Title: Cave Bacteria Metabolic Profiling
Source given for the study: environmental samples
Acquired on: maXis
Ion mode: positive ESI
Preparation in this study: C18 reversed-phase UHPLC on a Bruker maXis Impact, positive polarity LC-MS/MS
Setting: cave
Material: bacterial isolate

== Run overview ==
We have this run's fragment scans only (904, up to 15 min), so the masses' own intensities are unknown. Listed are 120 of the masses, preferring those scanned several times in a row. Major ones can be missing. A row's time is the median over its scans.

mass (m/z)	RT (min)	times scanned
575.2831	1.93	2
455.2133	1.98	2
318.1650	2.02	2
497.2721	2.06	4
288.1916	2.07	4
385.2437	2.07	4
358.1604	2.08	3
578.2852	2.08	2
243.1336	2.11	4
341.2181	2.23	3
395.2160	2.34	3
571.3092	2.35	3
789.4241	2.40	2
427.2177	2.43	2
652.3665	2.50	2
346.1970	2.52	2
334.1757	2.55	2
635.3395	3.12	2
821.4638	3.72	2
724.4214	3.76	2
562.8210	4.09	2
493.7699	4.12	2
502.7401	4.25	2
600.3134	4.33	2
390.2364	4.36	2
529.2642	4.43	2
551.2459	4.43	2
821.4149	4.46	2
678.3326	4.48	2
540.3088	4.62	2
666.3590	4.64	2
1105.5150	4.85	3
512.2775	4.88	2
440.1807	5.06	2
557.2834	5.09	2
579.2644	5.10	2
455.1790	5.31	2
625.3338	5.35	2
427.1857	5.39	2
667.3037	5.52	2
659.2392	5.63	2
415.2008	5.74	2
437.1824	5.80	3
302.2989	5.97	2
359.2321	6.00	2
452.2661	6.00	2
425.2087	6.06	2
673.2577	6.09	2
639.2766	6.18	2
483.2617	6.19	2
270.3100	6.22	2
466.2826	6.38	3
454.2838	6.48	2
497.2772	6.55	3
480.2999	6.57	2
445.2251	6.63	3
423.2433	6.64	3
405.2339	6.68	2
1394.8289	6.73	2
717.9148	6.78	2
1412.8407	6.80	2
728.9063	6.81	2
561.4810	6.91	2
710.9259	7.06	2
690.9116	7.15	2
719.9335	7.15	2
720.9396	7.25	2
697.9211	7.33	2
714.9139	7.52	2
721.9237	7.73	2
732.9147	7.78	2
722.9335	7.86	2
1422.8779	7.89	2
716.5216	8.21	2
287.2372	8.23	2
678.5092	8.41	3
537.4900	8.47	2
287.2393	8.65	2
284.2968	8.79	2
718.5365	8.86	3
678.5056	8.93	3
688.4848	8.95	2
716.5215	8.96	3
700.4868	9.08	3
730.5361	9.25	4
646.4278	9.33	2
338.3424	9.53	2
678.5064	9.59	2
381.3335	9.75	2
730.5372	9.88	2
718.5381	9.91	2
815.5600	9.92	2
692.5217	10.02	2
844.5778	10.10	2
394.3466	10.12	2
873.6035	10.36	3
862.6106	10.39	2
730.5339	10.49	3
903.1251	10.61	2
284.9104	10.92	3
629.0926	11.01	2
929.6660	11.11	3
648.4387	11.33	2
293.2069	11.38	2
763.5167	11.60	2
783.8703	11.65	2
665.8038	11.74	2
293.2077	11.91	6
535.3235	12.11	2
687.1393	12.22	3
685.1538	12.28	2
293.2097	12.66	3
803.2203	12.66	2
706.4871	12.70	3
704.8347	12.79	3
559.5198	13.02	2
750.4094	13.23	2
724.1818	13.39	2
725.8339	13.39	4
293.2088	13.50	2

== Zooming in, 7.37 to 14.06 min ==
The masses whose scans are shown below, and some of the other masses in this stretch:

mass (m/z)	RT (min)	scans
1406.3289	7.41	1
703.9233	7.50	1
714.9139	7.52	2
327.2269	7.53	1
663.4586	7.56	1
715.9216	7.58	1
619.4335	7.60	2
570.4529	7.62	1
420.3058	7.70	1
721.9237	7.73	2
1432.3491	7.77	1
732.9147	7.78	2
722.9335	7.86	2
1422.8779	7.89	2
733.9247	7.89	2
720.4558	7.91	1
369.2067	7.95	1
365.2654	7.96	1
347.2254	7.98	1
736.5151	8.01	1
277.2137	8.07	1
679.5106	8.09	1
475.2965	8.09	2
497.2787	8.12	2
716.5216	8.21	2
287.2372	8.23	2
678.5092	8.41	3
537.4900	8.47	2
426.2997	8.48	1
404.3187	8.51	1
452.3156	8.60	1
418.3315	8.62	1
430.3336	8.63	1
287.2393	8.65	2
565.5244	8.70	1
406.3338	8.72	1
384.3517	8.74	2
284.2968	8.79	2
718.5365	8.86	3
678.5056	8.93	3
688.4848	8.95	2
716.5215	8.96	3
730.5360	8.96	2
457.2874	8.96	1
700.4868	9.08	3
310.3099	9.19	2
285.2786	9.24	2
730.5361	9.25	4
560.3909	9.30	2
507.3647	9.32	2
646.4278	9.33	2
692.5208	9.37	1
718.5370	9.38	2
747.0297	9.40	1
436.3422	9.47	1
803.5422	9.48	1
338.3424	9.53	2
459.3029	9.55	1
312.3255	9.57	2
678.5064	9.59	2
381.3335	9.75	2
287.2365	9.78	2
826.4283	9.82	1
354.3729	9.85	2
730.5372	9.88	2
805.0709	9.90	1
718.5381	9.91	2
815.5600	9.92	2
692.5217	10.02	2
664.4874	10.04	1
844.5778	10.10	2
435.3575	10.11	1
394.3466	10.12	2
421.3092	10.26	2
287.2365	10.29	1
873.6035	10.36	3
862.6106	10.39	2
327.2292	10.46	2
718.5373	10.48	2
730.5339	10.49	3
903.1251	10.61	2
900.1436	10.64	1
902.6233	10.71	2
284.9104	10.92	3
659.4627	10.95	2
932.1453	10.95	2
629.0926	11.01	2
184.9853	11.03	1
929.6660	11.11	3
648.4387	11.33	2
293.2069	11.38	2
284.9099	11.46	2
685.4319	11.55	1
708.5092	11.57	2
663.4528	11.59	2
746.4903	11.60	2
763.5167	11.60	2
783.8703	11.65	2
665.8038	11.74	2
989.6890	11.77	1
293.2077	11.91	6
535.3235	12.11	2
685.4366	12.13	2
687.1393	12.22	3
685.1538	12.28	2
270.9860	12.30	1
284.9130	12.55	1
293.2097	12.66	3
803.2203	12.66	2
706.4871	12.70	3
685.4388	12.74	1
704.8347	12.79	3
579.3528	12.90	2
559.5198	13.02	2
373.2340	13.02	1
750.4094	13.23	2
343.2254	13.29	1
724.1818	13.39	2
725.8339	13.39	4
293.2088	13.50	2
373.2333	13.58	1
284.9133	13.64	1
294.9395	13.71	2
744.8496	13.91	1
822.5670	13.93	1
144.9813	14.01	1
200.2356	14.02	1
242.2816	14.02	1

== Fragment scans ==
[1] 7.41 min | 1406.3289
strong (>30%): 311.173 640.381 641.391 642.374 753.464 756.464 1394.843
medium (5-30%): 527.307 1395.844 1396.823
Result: Unknown.

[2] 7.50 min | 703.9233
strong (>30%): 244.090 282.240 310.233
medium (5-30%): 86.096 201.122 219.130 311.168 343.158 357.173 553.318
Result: Low-mass fragments fit 86.096 C5H12N+.

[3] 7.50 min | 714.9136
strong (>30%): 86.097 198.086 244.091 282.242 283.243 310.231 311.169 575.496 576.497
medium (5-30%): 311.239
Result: Low-mass fragments fit 86.097 C5H12N+.

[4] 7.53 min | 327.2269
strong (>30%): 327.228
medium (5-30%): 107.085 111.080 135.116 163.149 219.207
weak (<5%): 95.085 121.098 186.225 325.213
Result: Ion formula probably C20H32NaO2+. Another ion of the same compound would help confirm this. Estimated probability 0.82.
Peak formulas, by exact mass: 107.085 = C8H11+ | 163.149 = C12H19+ (C8H13NaO2 lost) | 327.228 = precursor

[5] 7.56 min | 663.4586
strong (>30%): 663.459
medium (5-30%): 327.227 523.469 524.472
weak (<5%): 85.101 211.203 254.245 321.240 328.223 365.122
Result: Ion formula probably C33H68NaO11+. Another ion of the same compound would help confirm this. Estimated probability 0.67.
Peak formulas, by exact mass: 85.101 = C6H13+ | 523.469 = C31H64NaO4+ (C2H4O7 lost) | 663.459 = precursor

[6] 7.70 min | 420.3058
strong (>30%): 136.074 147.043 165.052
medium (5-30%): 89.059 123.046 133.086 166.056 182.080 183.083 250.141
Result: Ion formula probably C25H42NO4+. A better scan would help confirm this. Estimated probability 0.81.
Peak formulas, by exact mass: 123.046 = C7H7O2+ | 147.043 = C9H7O2+ | 182.080 = C9H12NO3+ | 183.083 = C13H11O+ | 250.141 = C14H20NO3+ (C11H22O lost)

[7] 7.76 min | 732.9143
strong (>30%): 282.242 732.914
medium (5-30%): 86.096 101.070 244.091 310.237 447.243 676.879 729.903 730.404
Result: Low-mass fragments fit 101.070 C4H9N2O+, 86.096 C5H12N+.

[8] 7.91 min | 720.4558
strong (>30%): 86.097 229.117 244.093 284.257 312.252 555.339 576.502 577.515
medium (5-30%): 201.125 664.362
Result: Low-mass fragments fit 86.097 C5H12N+. Formula candidates: C38H68NNaO8P+ 0.16.

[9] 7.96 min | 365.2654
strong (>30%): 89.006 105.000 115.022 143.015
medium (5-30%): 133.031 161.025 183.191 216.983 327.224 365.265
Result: Ion formula C20H38NaO4+; adduct and structure open. Another ion of the same compound would help confirm this. Much of the strong signal is not assigned to this ion.

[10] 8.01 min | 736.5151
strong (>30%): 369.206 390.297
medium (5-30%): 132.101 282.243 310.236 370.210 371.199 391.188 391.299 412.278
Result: Formula candidates: C38H75NO10P+ 0.19.

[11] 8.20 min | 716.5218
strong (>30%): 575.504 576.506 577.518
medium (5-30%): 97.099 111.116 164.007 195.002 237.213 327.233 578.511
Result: Ion formula C39H75NO8P+; adduct and structure open. Estimated probability 0.94.
Peak formulas, by exact mass: 97.099 = C7H13+ | 111.116 = C8H15+ | 575.504 = C37H67O4+ (C2H8NO4P lost)

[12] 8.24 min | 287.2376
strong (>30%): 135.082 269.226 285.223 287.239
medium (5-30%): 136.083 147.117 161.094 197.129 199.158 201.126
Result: Ion formula C20H31O+; adduct and structure open. Estimated probability 0.93.
Peak formulas, by exact mass: 135.082 = C9H11O+ (C11H20 lost) | 147.117 = C11H15+ (C9H16O lost) | 201.126 = C14H17O+ (C6H14 lost) | 269.226 = C20H29+ (H2O lost) | 287.239 = precursor

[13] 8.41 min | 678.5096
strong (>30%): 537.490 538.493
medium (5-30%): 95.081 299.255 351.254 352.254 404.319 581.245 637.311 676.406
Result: phosphatidylethanolamine; PE 31:0; C36H72NO8P; [M+H]+.
Peak formulas, by exact mass: 299.255 = C18H35O3+ | 351.254 = C21H35O4+ | 537.490 = C34H65O4+ (C2H8NO4P lost)

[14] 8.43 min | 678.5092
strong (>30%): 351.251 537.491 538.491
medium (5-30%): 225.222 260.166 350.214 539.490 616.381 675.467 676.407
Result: Level 3: PE 31:0 | C36H72NO8P | [M+H]+.
Peak formulas, by exact mass: 225.222 = C15H29O+ | 260.166 = C16H22NO2+ | 351.251 = C21H35O4+ | 537.491 = C34H65O4+ (C2H8NO4P lost)

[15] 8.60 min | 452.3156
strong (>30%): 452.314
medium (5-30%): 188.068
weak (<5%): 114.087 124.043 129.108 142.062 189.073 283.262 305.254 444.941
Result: Ion formula probably C27H43NNaO3+. Another ion of the same compound would help confirm this. Estimated probability 0.81.
Peak formulas, by exact mass: 142.062 = C8H9NNa+ | 188.068 = C9H11NNaO2+ | 283.262 = C18H35O2+ (C9H8NNaO lost) | 452.314 = precursor

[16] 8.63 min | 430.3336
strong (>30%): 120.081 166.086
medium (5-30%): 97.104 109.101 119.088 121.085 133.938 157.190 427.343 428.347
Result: Ion formula probably C27H44NO3+. Estimated probability 0.86.
Peak formulas, by exact mass: 109.101 = C8H13+ | 120.081 = C8H10N+ | 166.086 = C9H12NO2+

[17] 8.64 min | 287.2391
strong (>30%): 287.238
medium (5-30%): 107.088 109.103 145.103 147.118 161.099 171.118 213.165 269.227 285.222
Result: Ion formula C20H31O+; adduct and structure open. Estimated probability 0.96.
Peak formulas, by exact mass: 109.103 = C8H13+ (C12H18O lost) | 147.118 = C11H15+ (C9H16O lost) | 171.118 = C13H15+ (C7H16O lost) | 213.165 = C16H21+ (C4H10O lost) | 269.227 = C20H29+ (H2O lost) | 287.238 = precursor

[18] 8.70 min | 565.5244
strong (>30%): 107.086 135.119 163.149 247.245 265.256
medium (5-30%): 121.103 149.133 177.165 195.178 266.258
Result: Ion formula probably C36H69O4+. Estimated probability 0.82.
Peak formulas, by exact mass: 107.086 = C8H11+ | 121.103 = C9H13+ | 135.119 = C10H15+ | 149.133 = C11H17+ | 163.149 = C12H19+ | 177.165 = C13H21+ | 247.245 = C18H31+ | 265.256 = C18H33O+

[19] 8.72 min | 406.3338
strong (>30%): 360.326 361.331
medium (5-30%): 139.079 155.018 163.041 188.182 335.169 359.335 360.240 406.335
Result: Ion formula probably C25H44NO3+. Estimated probability 0.60.
Peak formulas, by exact mass: 360.326 = C24H42NO+ (CH2O2 lost) | 406.335 = precursor

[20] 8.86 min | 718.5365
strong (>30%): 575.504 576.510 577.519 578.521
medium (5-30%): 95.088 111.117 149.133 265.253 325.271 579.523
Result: [M+H]+ of PE 34:1, C39H76NO8P (rule-based lipid annotation). Only the total of carbons and double bonds is known.
Peak formulas, by exact mass: 111.117 = C8H15+ | 149.133 = C11H17+ | 265.253 = C18H33O+ | 325.271 = C20H37O3+ | 575.504 = C37H67O4+ | 576.510 = C33H71NO4P+ (C6H6O4 lost) | 577.519 = C37H69O4+ (C2H8NO4P lost)

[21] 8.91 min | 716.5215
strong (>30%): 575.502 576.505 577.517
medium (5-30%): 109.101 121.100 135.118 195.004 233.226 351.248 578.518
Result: Fragments are those of a phosphatidylethanolamine. Mass fits PE 34:2, C39H74NO8P, as [M+H]+. Only the total of carbons and double bonds is known.
Peak formulas, by exact mass: 109.101 = C8H13+ | 121.100 = C9H13+ | 135.118 = C10H15+ | 195.004 = C5H8O6P+ | 233.226 = C17H29+ | 575.502 = C37H67O4+ (C2H8NO4P lost)

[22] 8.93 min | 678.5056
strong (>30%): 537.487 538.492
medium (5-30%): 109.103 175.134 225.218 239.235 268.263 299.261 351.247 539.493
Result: PE 31:0, C36H72NO8P, [M+H]+; phosphatidylethanolamine by its class-specific fragments. Only the total of carbons and double bonds is known.
Peak formulas, by exact mass: 109.103 = C8H13+ | 175.134 = C9H19O3+ | 239.235 = C16H31O+ | 268.263 = C17H34NO+ | 299.261 = C18H35O3+ | 537.487 = C34H65O4+ (C2H8NO4P lost)

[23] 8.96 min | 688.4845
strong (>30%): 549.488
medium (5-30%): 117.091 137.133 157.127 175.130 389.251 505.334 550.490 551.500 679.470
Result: Not annotated.

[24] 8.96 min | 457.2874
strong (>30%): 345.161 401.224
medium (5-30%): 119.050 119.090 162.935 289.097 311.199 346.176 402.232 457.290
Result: Ion formula probably C28H42O3P+. Another ion of the same compound would help confirm this. Estimated probability 0.64.
Peak formulas, by exact mass: 289.097 = C16H18O3P+ (C12H24 lost) | 345.161 = C20H26O3P+ (C8H16 lost) | 401.224 = C24H34O3P+ (C4H8 lost) | 457.290 = precursor

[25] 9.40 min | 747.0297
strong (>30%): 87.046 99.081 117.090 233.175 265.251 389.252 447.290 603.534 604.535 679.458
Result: Low-mass fragments fit 87.046 C4H7O2+.

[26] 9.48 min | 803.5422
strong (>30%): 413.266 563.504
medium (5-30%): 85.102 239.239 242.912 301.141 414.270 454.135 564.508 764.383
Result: Ion formula probably C48H76NaO8+. Estimated probability 0.84.
Peak formulas, by exact mass: 85.102 = C6H13+ | 239.239 = C16H31O+

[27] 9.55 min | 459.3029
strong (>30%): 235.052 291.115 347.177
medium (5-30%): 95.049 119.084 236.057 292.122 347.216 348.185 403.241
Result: Ion C28H44O3P+, likely [M+H]+ of C28H43O3P; structure open. Estimated probability 0.85. Likely class: Benzene and substituted derivatives.
Structure candidates for C28H43O3P [M+H]+, most likely first: bis(2,4-ditert-butylphenyl) hydrogen phosphite, CC(C)(C)c1ccc(OP(O)Oc2ccc(C(C)(C)C)cc2C(C)(C)C)c(C(C)(C)C)c1 49% | bis(3,5-ditert-butylphenyl) hydrogen phosphite, CC(C)(C)c1cc(OP(O)Oc2cc(C(C)(C)C)cc(C(C)(C)C)c2)cc(C(C)(C)C)c1 3% | bis(3,4-ditert-butylphenyl) hydrogen phosphite, CC(C)(C)c1ccc(OP(O)Oc2ccc(C(C)(C)C)c(C(C)(C)C)c2)cc1C(C)(C)C 3% | none of these 45%
Peak formulas, by exact mass: 119.084 = C9H11+ | 291.115 = C16H20O3P+ (C12H24 lost) | 347.177 = C20H28O3P+ (C8H16 lost) | 403.241 = C24H36O3P+ (C4H8 lost)

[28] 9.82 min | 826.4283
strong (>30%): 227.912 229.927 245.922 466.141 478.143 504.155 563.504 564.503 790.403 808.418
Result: Losses from the precursor: H2O to 808.418, 2 H2O to 790.403.

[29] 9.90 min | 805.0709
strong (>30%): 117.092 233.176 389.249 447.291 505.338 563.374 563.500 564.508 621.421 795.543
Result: Not annotated.

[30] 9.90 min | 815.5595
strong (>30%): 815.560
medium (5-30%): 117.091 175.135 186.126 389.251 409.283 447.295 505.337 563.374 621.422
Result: No annotation.

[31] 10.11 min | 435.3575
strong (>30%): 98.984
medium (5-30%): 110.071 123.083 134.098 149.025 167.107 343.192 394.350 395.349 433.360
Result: [M+H]+ of C24H51O4P; best candidate, uncertain: Tris(2-ethylhexyl)phosphate, CCCCC(CC)COP(=O)(OCC(CC)CCCC)OCC(CC)CCCC.

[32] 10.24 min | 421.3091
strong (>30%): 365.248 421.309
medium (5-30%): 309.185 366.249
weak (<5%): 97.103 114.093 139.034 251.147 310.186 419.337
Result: Losses from the precursor: C4H8 to 365.248.

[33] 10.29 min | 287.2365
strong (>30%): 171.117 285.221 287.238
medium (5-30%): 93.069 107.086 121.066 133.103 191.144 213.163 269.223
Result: Ion C20H31O+, likely [M+H]+ of C20H30O; structure open. Estimated probability 0.85.
Peak formulas, by exact mass: 93.069 = C7H9+ (C13H22O lost) | 107.086 = C8H11+ (C12H20O lost) | 121.066 = C8H9O+ (C12H22 lost) | 133.103 = C10H13+ (C10H18O lost) | 171.117 = C13H15+ (C7H16O lost) | 191.144 = C13H19O+ (C7H12 lost) | 213.163 = C16H21+ (C4H10O lost) | 287.238 = precursor

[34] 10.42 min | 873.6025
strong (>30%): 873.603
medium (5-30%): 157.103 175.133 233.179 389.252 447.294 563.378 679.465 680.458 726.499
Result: Unassigned.

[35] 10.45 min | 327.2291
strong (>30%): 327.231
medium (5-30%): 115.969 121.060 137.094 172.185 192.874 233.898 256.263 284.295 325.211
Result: Ion formula probably C20H32NaO2+. Another ion of the same compound would help confirm this.

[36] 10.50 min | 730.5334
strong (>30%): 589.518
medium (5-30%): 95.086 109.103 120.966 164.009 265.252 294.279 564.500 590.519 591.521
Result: Ion C40H77NO8P+, likely [M+H]+ of C40H76NO8P; structure open. Estimated probability 0.82.
Peak formulas, by exact mass: 95.086 = C7H11+ | 109.103 = C8H13+ | 164.009 = C4H7NO4P+ | 265.252 = C18H33O+ | 294.279 = C19H36NO+ | 564.500 = C35H66NO4+ (C5H11O4P lost) | 589.518 = C38H69O4+ (C2H8NO4P lost)

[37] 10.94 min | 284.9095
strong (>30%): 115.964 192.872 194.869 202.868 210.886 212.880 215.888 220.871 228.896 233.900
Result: Likely inorganic or metal-containing ion. Estimated probability 0.80.

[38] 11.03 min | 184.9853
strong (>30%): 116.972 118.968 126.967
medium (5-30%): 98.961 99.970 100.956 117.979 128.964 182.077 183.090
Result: Likely inorganic or metal-containing ion. A better scan would help confirm this. Estimated probability 0.78.

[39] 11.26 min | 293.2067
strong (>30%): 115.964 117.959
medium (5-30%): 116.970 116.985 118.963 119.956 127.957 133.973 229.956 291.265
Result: No annotation.

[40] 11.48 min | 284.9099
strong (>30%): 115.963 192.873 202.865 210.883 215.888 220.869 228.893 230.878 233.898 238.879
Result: Likely inorganic or metal-containing ion. Estimated probability 0.80.

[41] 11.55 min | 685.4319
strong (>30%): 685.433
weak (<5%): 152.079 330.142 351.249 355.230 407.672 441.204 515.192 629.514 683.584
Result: Ion formula probably C42H63NaO4P+. Another ion of the same compound would help confirm this.

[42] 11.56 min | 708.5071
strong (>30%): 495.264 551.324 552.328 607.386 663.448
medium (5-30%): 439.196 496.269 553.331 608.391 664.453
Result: Losses from the precursor: C2H7N to 663.448. Formula candidates: C40H70NO9+ 0.14.

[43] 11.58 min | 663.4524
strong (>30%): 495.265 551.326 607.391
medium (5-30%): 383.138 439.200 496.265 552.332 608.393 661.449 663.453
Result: C42H63O4P, [M+H]+: Tris(2,4-di-tert-butylphenyl)phosphate or an isomer (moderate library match). CC(C)(C)c1ccc(OP(=O)(Oc2ccc(C(C)(C)C)cc2C(C)(C)C)Oc2ccc(C(C)(C)C)cc2C(C)(C)C)c(C(C)(C)C)c1.
Peak formulas, by exact mass: 383.138 = C22H24O4P+ | 439.200 = C26H32O4P+ | 495.265 = C30H40O4P+ (C12H24 lost) | 551.326 = C34H48O4P+ (C8H16 lost) | 607.391 = C38H56O4P+ (C4H8 lost)

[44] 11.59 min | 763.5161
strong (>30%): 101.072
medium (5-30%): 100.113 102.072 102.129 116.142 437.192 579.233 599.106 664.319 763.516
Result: Low-mass fragments fit 116.142 C7H18N+, 102.129 C6H16N+, 101.072 C4H9N2O+, 100.113 C6H14N+.

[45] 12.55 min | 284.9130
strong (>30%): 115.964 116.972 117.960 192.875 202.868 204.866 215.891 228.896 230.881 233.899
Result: Likely inorganic or metal-containing ion. Estimated probability 0.80.

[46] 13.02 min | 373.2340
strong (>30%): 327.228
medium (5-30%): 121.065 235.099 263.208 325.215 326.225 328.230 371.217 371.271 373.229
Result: Losses from the precursor: CH2O2 to 327.228.

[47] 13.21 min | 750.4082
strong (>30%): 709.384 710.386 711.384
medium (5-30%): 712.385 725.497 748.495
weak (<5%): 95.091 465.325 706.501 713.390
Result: Formula candidates: C39H60NO13+ 0.13.

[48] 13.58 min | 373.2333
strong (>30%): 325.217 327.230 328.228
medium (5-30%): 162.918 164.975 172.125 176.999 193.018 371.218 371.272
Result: Losses from the precursor: CH2O2 to 327.230.

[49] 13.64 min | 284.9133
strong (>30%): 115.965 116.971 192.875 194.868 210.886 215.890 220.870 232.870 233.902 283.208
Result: Likely inorganic or metal-containing ion. Estimated probability 0.80.

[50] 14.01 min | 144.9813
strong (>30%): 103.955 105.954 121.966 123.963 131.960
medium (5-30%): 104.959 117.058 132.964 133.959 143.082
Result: Likely inorganic or metal-containing ion. Estimated probability 0.80.

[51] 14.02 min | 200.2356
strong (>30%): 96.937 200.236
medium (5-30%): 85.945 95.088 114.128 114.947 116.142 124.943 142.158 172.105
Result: Low-mass fragments fit 142.158 C9H20N+, 116.142 C7H18N+, 114.128 C7H16N+.

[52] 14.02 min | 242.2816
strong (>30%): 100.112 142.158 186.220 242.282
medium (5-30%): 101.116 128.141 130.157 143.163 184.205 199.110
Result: Ion formula C16H36N+; adduct and structure open. A better scan would help confirm this. Estimated probability 0.97.
Peak formulas, by exact mass: 100.112 = C6H14N+ (C10H22 lost) | 142.158 = C9H20N+ (C7H16 lost) | 184.205 = C12H26N+ (C4H10 lost) | 186.220 = C12H28N+ (C4H8 lost) | 242.282 = precursor

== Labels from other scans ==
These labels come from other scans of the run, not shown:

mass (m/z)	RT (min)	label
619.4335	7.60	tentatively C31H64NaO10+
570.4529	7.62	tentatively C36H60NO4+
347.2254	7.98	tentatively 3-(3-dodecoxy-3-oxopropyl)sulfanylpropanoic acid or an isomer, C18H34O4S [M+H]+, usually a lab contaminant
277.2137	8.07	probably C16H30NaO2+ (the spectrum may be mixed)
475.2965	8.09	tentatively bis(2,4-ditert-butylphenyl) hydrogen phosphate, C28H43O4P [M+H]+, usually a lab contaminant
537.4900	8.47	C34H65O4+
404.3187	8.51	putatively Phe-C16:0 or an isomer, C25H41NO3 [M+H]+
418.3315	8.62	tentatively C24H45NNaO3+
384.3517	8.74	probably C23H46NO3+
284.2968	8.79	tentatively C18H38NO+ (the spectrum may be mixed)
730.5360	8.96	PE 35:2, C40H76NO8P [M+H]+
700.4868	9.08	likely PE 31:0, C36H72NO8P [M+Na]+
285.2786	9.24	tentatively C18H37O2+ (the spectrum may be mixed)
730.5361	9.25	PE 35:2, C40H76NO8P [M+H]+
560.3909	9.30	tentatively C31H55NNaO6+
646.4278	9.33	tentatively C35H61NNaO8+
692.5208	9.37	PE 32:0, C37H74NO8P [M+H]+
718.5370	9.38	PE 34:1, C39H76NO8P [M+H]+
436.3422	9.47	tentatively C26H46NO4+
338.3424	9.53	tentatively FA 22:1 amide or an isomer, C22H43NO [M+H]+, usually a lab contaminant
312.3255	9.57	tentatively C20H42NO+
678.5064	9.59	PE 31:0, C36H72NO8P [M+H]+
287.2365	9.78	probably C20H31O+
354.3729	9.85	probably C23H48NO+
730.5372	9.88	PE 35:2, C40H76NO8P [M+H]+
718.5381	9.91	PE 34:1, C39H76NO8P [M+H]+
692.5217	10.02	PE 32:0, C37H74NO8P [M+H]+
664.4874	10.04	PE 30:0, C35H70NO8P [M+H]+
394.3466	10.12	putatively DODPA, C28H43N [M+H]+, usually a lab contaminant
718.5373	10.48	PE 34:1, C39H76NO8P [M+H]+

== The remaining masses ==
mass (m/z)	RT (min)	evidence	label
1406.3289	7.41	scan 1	unknown
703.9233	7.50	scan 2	unknown
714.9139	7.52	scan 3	unknown
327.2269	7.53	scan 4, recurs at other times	tentatively C20H32NaO2+ (perhaps background, or a peak's tail)
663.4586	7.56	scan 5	tentatively C33H68NaO11+
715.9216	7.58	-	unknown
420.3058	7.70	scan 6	tentatively C25H42NO4+
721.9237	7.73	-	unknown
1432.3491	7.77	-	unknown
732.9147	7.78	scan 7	unknown
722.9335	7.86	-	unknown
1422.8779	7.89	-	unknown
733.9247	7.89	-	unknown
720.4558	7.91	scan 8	unknown
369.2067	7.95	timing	probably [M+Na]+ of the molecule that gives 347.2254 (C18H34O4S), usually a lab contaminant
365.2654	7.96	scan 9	probably C20H38NaO4+ (the spectrum may be mixed)
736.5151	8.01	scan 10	unknown
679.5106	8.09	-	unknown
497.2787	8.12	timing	probably [M+Na]+ of the molecule that gives 475.2965 (C28H43O4P), usually a lab contaminant
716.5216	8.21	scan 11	C39H75NO8P+
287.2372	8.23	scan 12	C20H31O+
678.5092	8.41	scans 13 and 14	PE 31:0, C36H72NO8P [M+H]+
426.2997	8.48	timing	probably [M+Na]+ of the molecule that gives 404.3187 (putatively Phe-C16:0 or an isomer)
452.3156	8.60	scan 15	tentatively C27H43NNaO3+
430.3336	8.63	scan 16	tentatively C27H44NO3+
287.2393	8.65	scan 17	C20H31O+
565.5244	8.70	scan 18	tentatively C36H69O4+
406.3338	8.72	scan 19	tentatively C25H44NO3+
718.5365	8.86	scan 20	PE 34:1, C39H76NO8P [M+H]+
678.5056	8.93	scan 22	PE 31:0, C36H72NO8P [M+H]+
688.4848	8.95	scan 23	unknown
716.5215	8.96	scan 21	PE 34:2, C39H74NO8P [M+H]+
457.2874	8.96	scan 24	tentatively C28H42O3P+
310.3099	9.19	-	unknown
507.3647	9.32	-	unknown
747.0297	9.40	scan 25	unknown
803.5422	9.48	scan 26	tentatively C48H76NaO8+
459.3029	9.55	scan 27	probably C28H43O3P [M+H]+
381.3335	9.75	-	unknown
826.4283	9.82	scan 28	unknown
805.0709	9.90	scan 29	unknown
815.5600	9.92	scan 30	unknown
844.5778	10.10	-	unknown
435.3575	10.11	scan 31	tentatively Tris(2-ethylhexyl)phosphate, C24H51O4P [M+H]+, usually a lab contaminant
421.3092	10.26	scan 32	unknown
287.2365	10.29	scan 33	probably C20H30O [M+H]+
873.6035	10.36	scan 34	unknown
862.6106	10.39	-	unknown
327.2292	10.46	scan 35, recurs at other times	tentatively C20H32NaO2+ (perhaps background, or a peak's tail)
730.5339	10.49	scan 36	probably C40H76NO8P [M+H]+
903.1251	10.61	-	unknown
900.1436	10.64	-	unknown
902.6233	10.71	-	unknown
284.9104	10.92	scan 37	probably an inorganic or metal-containing ion
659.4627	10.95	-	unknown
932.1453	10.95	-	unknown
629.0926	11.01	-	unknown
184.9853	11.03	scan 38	probably an inorganic or metal-containing ion
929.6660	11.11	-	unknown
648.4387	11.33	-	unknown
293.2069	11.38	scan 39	unknown
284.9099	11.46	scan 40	probably an inorganic or metal-containing ion
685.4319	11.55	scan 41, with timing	probably [M+Na]+ of the molecule that gives 663.4528 (tentatively Tris(2,4-di-tert-butylphenyl)phosphate or an isomer), usually a lab contaminant
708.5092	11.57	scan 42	unknown
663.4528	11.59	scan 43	tentatively Tris(2,4-di-tert-butylphenyl)phosphate or an isomer, C42H63O4P [M+H]+, usually a lab contaminant
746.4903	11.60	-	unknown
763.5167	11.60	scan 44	unknown
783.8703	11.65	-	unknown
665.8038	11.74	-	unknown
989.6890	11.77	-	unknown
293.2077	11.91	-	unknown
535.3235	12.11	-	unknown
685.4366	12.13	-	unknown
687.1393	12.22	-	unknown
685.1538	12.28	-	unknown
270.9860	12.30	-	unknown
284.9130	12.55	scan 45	probably an inorganic or metal-containing ion
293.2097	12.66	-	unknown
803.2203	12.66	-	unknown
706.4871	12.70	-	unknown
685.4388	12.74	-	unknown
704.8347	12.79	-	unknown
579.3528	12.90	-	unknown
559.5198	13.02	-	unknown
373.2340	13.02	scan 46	unknown
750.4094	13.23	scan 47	unknown
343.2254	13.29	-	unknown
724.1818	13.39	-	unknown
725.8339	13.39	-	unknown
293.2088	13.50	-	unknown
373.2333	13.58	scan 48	unknown
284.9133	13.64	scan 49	probably an inorganic or metal-containing ion
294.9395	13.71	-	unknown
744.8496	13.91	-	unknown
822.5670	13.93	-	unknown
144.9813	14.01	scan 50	probably an inorganic or metal-containing ion
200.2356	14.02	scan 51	unknown
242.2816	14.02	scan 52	probably C16H36N+

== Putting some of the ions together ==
- At 7.98 min, 2 masses probably come from one molecule, tentatively 3-(3-dodecoxy-3-oxopropyl)sulfanylpropanoic acid or an isomer (C18H34O4S), usually a lab contaminant: 347.2254 [M+H]+ and 369.2067 [M+Na]+.
- At 8.09 min, 2 masses probably come from one molecule, tentatively bis(2,4-ditert-butylphenyl) hydrogen phosphate (C28H43O4P), usually a lab contaminant: 475.2965 [M+H]+ and 497.2787 [M+Na]+.
- At 8.51 min, 2 masses probably come from one molecule, putatively Phe-C16:0 or an isomer (C25H41NO3): 404.3187 [M+H]+ and 426.2997 [M+Na]+.
- At 11.59 min, 2 masses probably come from one molecule, tentatively Tris(2,4-di-tert-butylphenyl)phosphate or an isomer (C42H63O4P), usually a lab contaminant: 663.4528 [M+H]+ and 685.4319 [M+Na]+.